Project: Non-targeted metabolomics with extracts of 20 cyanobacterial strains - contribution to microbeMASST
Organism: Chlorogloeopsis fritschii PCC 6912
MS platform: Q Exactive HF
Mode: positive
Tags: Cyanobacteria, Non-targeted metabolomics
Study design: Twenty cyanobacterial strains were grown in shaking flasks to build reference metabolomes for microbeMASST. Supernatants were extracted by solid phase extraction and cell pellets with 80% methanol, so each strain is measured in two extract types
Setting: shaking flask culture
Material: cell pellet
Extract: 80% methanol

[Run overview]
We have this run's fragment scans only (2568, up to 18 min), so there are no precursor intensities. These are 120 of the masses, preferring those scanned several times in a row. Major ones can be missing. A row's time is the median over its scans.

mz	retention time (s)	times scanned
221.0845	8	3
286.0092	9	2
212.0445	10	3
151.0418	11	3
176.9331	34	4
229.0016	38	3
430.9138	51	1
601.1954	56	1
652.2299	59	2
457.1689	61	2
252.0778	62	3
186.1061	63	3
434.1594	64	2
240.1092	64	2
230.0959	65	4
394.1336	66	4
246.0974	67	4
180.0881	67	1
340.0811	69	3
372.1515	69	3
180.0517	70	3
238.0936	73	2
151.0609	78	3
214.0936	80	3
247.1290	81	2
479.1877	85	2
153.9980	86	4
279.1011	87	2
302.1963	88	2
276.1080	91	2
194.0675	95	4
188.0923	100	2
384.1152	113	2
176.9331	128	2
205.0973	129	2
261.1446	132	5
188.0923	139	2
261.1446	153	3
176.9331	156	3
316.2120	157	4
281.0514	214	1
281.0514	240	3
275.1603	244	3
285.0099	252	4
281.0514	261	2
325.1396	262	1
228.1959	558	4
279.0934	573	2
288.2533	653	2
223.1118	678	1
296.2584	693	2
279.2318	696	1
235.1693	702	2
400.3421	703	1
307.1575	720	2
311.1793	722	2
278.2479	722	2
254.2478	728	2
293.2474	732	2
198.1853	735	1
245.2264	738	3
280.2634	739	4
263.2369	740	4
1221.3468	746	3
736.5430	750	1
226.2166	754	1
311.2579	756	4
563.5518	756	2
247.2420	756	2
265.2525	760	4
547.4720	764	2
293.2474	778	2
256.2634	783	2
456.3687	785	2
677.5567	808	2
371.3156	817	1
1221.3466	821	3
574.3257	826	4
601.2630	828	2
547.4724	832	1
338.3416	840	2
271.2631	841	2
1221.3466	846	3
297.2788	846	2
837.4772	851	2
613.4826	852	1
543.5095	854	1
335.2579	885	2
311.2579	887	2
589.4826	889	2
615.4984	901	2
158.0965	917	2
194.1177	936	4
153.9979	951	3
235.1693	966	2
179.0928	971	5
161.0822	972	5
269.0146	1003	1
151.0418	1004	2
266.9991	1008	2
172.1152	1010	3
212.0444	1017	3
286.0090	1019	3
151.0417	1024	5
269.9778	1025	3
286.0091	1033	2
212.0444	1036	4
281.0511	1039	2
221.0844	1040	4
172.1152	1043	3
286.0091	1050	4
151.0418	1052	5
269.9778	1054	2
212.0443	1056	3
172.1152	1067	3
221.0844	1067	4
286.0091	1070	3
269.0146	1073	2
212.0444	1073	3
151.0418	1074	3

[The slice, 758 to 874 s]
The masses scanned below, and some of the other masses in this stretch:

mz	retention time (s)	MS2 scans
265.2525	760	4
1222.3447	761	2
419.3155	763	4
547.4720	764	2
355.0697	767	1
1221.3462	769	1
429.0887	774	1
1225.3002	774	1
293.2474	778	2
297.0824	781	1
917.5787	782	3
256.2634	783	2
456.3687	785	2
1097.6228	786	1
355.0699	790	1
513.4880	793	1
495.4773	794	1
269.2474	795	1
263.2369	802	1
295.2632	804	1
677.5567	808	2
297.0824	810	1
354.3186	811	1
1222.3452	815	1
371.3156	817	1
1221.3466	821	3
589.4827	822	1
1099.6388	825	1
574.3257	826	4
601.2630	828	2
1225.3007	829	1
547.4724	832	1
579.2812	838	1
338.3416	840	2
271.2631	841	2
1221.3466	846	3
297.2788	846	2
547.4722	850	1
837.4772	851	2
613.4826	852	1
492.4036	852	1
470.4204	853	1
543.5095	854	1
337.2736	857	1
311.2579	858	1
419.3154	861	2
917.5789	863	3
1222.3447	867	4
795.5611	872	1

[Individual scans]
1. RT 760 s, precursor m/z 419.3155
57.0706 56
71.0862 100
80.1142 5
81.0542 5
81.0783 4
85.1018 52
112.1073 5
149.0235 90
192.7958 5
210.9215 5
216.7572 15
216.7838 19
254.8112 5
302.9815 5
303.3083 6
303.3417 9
Small ions: 85.1018 C6H13+, 71.0862 C5H11+.

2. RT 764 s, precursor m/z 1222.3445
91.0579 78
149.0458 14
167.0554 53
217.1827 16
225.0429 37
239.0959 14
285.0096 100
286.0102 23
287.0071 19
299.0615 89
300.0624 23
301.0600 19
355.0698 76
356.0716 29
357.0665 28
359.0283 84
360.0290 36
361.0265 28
Likely siloxane background ion.

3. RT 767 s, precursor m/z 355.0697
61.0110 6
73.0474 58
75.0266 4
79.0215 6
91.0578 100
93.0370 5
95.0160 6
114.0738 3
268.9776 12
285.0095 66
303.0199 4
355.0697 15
Likely siloxane background ion.

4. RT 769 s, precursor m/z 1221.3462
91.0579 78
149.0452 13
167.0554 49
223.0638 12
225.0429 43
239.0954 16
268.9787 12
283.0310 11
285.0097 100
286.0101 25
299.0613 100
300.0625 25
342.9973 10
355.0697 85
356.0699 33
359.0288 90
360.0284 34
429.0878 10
Likely siloxane background ion.

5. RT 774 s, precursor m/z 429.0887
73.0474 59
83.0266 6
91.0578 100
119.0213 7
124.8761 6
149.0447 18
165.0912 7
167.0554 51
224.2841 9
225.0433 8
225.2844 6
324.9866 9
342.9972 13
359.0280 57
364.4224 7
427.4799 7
Likely siloxane background ion.

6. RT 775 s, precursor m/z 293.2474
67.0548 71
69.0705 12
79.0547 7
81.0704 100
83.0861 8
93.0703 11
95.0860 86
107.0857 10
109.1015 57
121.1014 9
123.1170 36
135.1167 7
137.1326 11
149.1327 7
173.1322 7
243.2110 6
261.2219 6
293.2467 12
Tentatively the lipid FA 18:3 methyl ester (C19H32O2, [M+H]+).
Annotated peaks:
293.2467 precursor
261.2219 C18H29O+ (loss of CH4O)
243.2110 C18H27+
149.1327 C11H17+
137.1326 C10H17+
135.1167 C10H15+
123.1170 C9H15+
121.1014 C9H13+
109.1015 C8H13+
107.0857 C8H11+
95.0860 C7H11+
93.0703 C7H9+
83.0861 C6H11+
81.0704 C6H9+
79.0547 C6H7+
69.0705 C5H9+
67.0548 C5H7+

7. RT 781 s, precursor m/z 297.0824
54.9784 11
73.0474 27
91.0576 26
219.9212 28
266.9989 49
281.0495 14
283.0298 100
Probably not a sample metabolite as such: iron adduct ion, FeC10H25O4S+.

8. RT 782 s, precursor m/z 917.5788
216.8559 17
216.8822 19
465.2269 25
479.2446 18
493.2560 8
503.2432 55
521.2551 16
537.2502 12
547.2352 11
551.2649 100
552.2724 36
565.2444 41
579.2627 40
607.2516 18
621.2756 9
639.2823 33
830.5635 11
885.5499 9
Tentative composition C56H77N4O7+.
Ranked candidates for C56H76N4O7 [M+H]+:
0.27 C=Cc1c(C)c2cc3nc(c4c5nc(cc6[nH]c(cc1[nH]2)c(C)c6CC)C(C)=C5C(=O)OC4(OC)C(=O)OC)C(CCC(=O)OCC=C(C)CCCC(C)CCCC(C)CCCC(C)C)C3C
0.04 C=Cc1c2[nH]c(c1C)C=C1N=C(C(=C(O)C(=O)OC)C3=NC(=CC4=NC(=C2)C(C)=C4CC)C(C)=C3C(=O)OC)C(CCC(=O)OCC=C(C)CCCC(C)CCCC(C)CCCC(C)C)C1C
0.69 other
Annotated peaks:
830.5635 C54H74N2O5+•
639.2823 C36H39N4O7+
579.2627 C34H35N4O5+
565.2444 C33H33N4O5+
552.2724 C30H38N3O7+
551.2649 C30H37N3O7+•
547.2352 C33H31N4O4+
537.2502 C32H33N4O4+
465.2269 C26H31N3O5+•

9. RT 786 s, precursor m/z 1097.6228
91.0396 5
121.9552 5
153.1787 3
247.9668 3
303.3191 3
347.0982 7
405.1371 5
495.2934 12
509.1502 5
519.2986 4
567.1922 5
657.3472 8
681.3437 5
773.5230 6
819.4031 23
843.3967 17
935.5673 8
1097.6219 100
Small ions: 91.0396 C3H7O3+.

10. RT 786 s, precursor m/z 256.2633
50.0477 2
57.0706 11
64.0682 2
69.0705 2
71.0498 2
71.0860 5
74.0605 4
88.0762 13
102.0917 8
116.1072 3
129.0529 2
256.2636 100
Likely Palmitamide, CCCCCCCCCCCCCCCC(N)=O or a close isomer (C16H33NO, [M+H]+).
Annotated peaks:
256.2636 precursor
116.1072 C6H14NO+
102.0917 C5H12NO+
88.0762 C4H10NO+
74.0605 C3H8NO+
71.0860 C5H11+
71.0498 C4H7O+
69.0705 C5H9+
57.0706 C4H9+

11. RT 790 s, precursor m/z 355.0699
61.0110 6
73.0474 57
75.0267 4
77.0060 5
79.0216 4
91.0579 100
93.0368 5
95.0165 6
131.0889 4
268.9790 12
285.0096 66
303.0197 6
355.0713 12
Likely siloxane background ion.

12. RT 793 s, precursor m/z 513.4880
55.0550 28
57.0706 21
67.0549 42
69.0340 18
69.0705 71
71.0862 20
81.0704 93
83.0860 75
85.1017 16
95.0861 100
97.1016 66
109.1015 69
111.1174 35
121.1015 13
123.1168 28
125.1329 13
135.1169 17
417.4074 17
Ion formula C32H65O4+; adduct and structure open.
Annotated peaks:
135.1169 C10H15+
125.1329 C9H17+
123.1168 C9H15+
121.1015 C9H13+
111.1174 C8H15+
109.1015 C8H13+
97.1016 C7H13+
95.0861 C7H11+
85.1017 C6H13+
83.0860 C6H11+
81.0704 C6H9+
71.0862 C5H11+
69.0705 C5H9+
69.0340 C4H5O+
67.0549 C5H7+
57.0706 C4H9+
55.0550 C4H7+

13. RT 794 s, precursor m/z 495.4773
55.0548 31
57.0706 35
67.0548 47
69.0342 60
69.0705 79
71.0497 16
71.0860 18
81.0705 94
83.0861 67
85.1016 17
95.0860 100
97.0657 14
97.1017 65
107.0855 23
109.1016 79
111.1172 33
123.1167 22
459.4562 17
Tentative composition C32H63O3+.
Annotated peaks:
459.4562 C32H59O+ (loss of 2 H2O)
123.1167 C9H15+
111.1172 C8H15+
109.1016 C8H13+
107.0855 C8H11+
97.1017 C7H13+
97.0657 C6H9O+
95.0860 C7H11+
85.1016 C6H13+
83.0861 C6H11+
81.0705 C6H9+
71.0860 C5H11+
71.0497 C4H7O+
69.0705 C5H9+
69.0342 C4H5O+
67.0548 C5H7+
57.0706 C4H9+
55.0548 C4H7+

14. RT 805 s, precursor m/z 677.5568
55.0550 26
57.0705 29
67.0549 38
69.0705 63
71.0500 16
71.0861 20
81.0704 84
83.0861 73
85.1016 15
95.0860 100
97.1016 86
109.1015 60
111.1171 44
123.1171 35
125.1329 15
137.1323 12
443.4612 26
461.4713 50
Tentatively CC(O)CC(O)CCCCCCCCCCCCCCCCCCCCCCCCCC(O)CCOC1OC(CO)C(O)C(O)C1O or a related isomer (C38H76O9, [M+H]+).
Annotated peaks:
137.1323 C10H17+
125.1329 C9H17+
123.1171 C9H15+
111.1171 C8H15+
109.1015 C8H13+
97.1016 C7H13+
95.0860 C7H11+
85.1016 C6H13+
83.0861 C6H11+
81.0704 C6H9+
71.0861 C5H11+
71.0500 C4H7O+
69.0705 C5H9+
67.0549 C5H7+
57.0705 C4H9+
55.0550 C4H7+

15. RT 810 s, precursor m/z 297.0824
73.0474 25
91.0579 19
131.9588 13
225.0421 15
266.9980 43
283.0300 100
Probably not a sample metabolite as such: iron adduct ion, FeC10H25O4S+.

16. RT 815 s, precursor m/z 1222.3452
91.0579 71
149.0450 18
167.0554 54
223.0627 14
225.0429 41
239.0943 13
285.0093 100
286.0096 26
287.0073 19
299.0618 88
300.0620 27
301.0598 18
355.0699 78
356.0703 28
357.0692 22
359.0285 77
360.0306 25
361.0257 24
Likely siloxane background ion.

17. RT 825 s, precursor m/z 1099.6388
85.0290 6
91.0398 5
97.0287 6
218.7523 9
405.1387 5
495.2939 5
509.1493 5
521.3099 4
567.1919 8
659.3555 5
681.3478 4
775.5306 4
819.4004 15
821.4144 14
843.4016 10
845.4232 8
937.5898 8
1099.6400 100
Precursor loses C6H10O5 to 937.5898. Small ions: 97.0287 C5H5O2+, 85.0290 C4H5O2+.

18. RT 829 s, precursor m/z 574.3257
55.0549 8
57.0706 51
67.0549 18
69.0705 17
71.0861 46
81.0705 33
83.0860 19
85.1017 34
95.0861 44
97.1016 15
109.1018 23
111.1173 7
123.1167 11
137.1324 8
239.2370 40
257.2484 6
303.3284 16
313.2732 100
Ion formula C25H52NO11S+; adduct and structure open.
Annotated peaks:
257.2484 C16H33O2+
239.2370 C16H31O+
137.1324 C10H17+
123.1167 C9H15+
111.1173 C8H15+
109.1018 C8H13+
97.1016 C7H13+
95.0861 C7H11+
85.1017 C6H13+
83.0860 C6H11+
81.0705 C6H9+
71.0861 C5H11+
69.0705 C5H9+
67.0549 C5H7+
57.0706 C4H9+
55.0549 C4H7+

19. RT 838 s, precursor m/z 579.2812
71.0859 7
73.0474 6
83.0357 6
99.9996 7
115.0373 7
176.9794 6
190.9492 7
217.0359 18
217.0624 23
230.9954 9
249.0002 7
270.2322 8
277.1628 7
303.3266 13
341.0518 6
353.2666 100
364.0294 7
Likely the lipid SQMG 16:0 (C25H48O11S, [M+Na]+).
Annotated peaks:
353.2666 C19H38NaO4+
341.0518 C9H18NaO10S+
277.1628 C17H25OS+
115.0373 C3H8NaO3+
71.0859 C5H11+

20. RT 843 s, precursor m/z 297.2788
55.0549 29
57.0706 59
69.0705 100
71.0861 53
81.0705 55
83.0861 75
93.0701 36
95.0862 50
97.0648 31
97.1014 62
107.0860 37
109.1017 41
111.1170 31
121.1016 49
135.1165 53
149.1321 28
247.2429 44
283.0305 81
Tentatively the lipid FA 18:1 methyl ester (C19H36O2, [M+H]+).
Annotated peaks:
247.2429 C18H31+
149.1321 C11H17+
135.1165 C10H15+
121.1016 C9H13+
111.1170 C8H15+
109.1017 C8H13+
107.0860 C8H11+
97.1014 C7H13+
97.0648 C6H9O+
95.0862 C7H11+
93.0701 C7H9+
83.0861 C6H11+
81.0705 C6H9+
71.0861 C5H11+
69.0705 C5H9+
57.0706 C4H9+
55.0549 C4H7+

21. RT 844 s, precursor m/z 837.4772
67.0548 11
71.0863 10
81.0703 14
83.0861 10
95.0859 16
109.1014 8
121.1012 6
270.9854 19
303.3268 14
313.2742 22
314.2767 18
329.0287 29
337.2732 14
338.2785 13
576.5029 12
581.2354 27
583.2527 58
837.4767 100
Small ions: 121.1012 C9H13+, 109.1014 C8H13+, 95.0859 C7H11+, 83.0861 C6H11+, 81.0703 C6H9+, 67.0548 C5H7+.

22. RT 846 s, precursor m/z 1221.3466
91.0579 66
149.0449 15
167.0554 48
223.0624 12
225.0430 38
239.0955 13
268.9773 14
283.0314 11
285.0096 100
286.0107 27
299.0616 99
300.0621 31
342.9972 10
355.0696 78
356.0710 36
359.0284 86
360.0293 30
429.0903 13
Likely siloxane background ion.

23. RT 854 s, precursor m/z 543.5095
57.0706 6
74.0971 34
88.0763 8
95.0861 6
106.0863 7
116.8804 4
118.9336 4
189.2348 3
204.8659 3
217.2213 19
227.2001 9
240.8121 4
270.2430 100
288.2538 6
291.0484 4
Ion C32H67N2O4+, likely [M+NH4]+ of C32H63NO4; structure open.
Ranked candidates for C32H63NO4 [M+NH4]+:
0.20 CCCCCCCCCCCCCCCC(=O)OCCN(CCO)C(=O)CCCCCCCCCCC (in silico)
0.80 other
Annotated peaks:
288.2538 C16H34NO3+
270.2430 C16H32NO2+
106.0863 C4H12NO2+
95.0861 C7H11+
88.0763 C4H10NO+
74.0971 C4H12N+
57.0706 C4H9+

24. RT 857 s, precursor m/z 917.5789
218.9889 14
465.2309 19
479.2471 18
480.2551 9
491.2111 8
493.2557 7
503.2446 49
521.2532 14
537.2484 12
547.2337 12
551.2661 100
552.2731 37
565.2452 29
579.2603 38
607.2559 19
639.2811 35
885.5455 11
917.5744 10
Tentative composition C56H77N4O7+.
Ranked candidates for C56H76N4O7 [M+H]+:
0.27 C=Cc1c(C)c2cc3nc(c4c5nc(cc6[nH]c(cc1[nH]2)c(C)c6CC)C(C)=C5C(=O)OC4(OC)C(=O)OC)C(CCC(=O)OCC=C(C)CCCC(C)CCCC(C)CCCC(C)C)C3C
0.04 C=Cc1c2[nH]c(c1C)C=C1N=C(C(=C(O)C(=O)OC)C3=NC(=CC4=NC(=C2)C(C)=C4CC)C(C)=C3C(=O)OC)C(CCC(=O)OCC=C(C)CCCC(C)CCCC(C)CCCC(C)C)C1C
0.69 other
Annotated peaks:
917.5744 precursor
639.2811 C36H39N4O7+
607.2559 C35H35N4O6+
579.2603 C34H35N4O5+
565.2452 C33H33N4O5+
552.2731 C30H38N3O7+
551.2661 C33H35N4O4+
547.2337 C30H33N3O7+•
537.2484 C29H35N3O7+•
480.2551 C32H34NO3+
465.2309 C29H29N4O2+

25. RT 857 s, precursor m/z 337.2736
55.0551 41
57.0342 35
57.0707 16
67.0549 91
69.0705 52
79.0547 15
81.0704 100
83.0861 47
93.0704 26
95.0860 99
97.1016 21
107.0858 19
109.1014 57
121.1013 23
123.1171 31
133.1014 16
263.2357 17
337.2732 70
Likely the lipid MG 18:2 (C21H38O4, [M+H-H2O]+).
Annotated peaks:
337.2732 precursor
133.1014 C10H13+
123.1171 C9H15+
121.1013 C9H13+
109.1014 C8H13+
107.0858 C8H11+
97.1016 C7H13+
95.0860 C7H11+
93.0704 C7H9+
83.0861 C6H11+
81.0704 C6H9+
79.0547 C6H7+
69.0705 C5H9+
67.0549 C5H7+
57.0707 C4H9+
57.0342 C3H5O+
55.0551 C4H7+

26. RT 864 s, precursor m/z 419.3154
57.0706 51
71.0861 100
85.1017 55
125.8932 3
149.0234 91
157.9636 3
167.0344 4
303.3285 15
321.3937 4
Formula candidates: C26H43O4+ 0.85. If right, neutral C26H42O4, [M+H]+. Under C26H43O4+: assigned product ions: 167.0344 C8H7O4+, 149.0234 C8H5O3+, 85.1017 C6H13+, 71.0861 C5H11+, 57.0706 C4H9+.

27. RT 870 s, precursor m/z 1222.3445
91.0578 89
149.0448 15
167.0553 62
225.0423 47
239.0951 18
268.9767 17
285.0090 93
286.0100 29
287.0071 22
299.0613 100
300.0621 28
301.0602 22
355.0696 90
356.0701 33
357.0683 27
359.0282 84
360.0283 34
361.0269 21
Likely siloxane background ion.

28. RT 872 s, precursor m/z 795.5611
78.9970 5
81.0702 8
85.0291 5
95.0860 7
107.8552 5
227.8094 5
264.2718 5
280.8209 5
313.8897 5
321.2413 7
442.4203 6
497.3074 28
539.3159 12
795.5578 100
Tentative composition C43H80NaO11+. This scan alone may not settle the call.

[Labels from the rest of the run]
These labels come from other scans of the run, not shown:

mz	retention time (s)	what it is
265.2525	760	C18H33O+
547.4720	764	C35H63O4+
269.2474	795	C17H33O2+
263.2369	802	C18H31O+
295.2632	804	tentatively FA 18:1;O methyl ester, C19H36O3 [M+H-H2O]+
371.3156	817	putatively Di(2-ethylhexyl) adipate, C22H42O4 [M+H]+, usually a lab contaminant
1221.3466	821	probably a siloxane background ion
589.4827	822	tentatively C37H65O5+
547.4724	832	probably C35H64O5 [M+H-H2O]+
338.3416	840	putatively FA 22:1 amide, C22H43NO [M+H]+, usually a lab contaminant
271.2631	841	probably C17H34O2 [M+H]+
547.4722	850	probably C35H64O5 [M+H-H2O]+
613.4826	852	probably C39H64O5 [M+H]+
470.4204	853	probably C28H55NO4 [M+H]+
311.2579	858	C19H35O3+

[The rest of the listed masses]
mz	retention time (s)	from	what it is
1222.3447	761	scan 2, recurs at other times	probably a siloxane background ion (perhaps background, or a peak's tail)
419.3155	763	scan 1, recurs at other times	no label (perhaps background, or a peak's tail)
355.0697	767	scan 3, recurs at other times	probably a siloxane background ion (perhaps background, or a peak's tail)
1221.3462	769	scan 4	probably a siloxane background ion
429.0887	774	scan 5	probably a siloxane background ion
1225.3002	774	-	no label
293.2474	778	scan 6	tentatively FA 18:3 methyl ester, C19H32O2 [M+H]+
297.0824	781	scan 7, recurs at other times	probably an iron adduct ion (perhaps background, or a peak's tail)
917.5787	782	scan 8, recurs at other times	tentatively C56H77N4O7+ (perhaps background, or a peak's tail)
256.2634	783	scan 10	likely Palmitamide or an isomer, C16H33NO [M+H]+, usually a lab contaminant
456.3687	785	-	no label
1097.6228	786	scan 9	no label
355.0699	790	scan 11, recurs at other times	probably a siloxane background ion (perhaps background, or a peak's tail)
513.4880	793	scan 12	C32H65O4+
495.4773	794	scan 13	tentatively C32H63O3+
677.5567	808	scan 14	tentatively CC(O)CC(O)CCCCCCCCCCCCCCCCCCCCCCCCCC(O)CCOC1OC(CO)C(O)C(O)C1O or an isomer, C38H76O9 [M+H]+
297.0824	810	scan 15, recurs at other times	probably an iron adduct ion (perhaps background, or a peak's tail)
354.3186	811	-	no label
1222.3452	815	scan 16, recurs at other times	probably a siloxane background ion (perhaps background, or a peak's tail)
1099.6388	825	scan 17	no label
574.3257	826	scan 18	C25H52NO11S+
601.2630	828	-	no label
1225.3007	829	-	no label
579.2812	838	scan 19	likely SQMG 16:0, C25H48O11S [M+Na]+
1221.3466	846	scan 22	probably a siloxane background ion
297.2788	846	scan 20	tentatively FA 18:1 methyl ester, C19H36O2 [M+H]+
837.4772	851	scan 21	no label
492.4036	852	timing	probably [M+Na]+ of the molecule that gives 470.4204 (C28H55NO4)
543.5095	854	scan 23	probably C32H63NO4 [M+NH4]+
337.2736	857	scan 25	likely MG 18:2, C21H38O4 [M+H-H2O]+
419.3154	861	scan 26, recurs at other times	no label (perhaps background, or a peak's tail)
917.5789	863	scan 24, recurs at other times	tentatively C56H77N4O7+ (perhaps background, or a peak's tail)
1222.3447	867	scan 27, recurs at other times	probably a siloxane background ion (perhaps background, or a peak's tail)
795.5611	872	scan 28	tentatively C43H80NaO11+

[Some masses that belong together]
- At 853 s, 2 masses probably come from one molecule, C28H55NO4: 470.4204 [M+H]+ and 492.4036 [M+Na]+.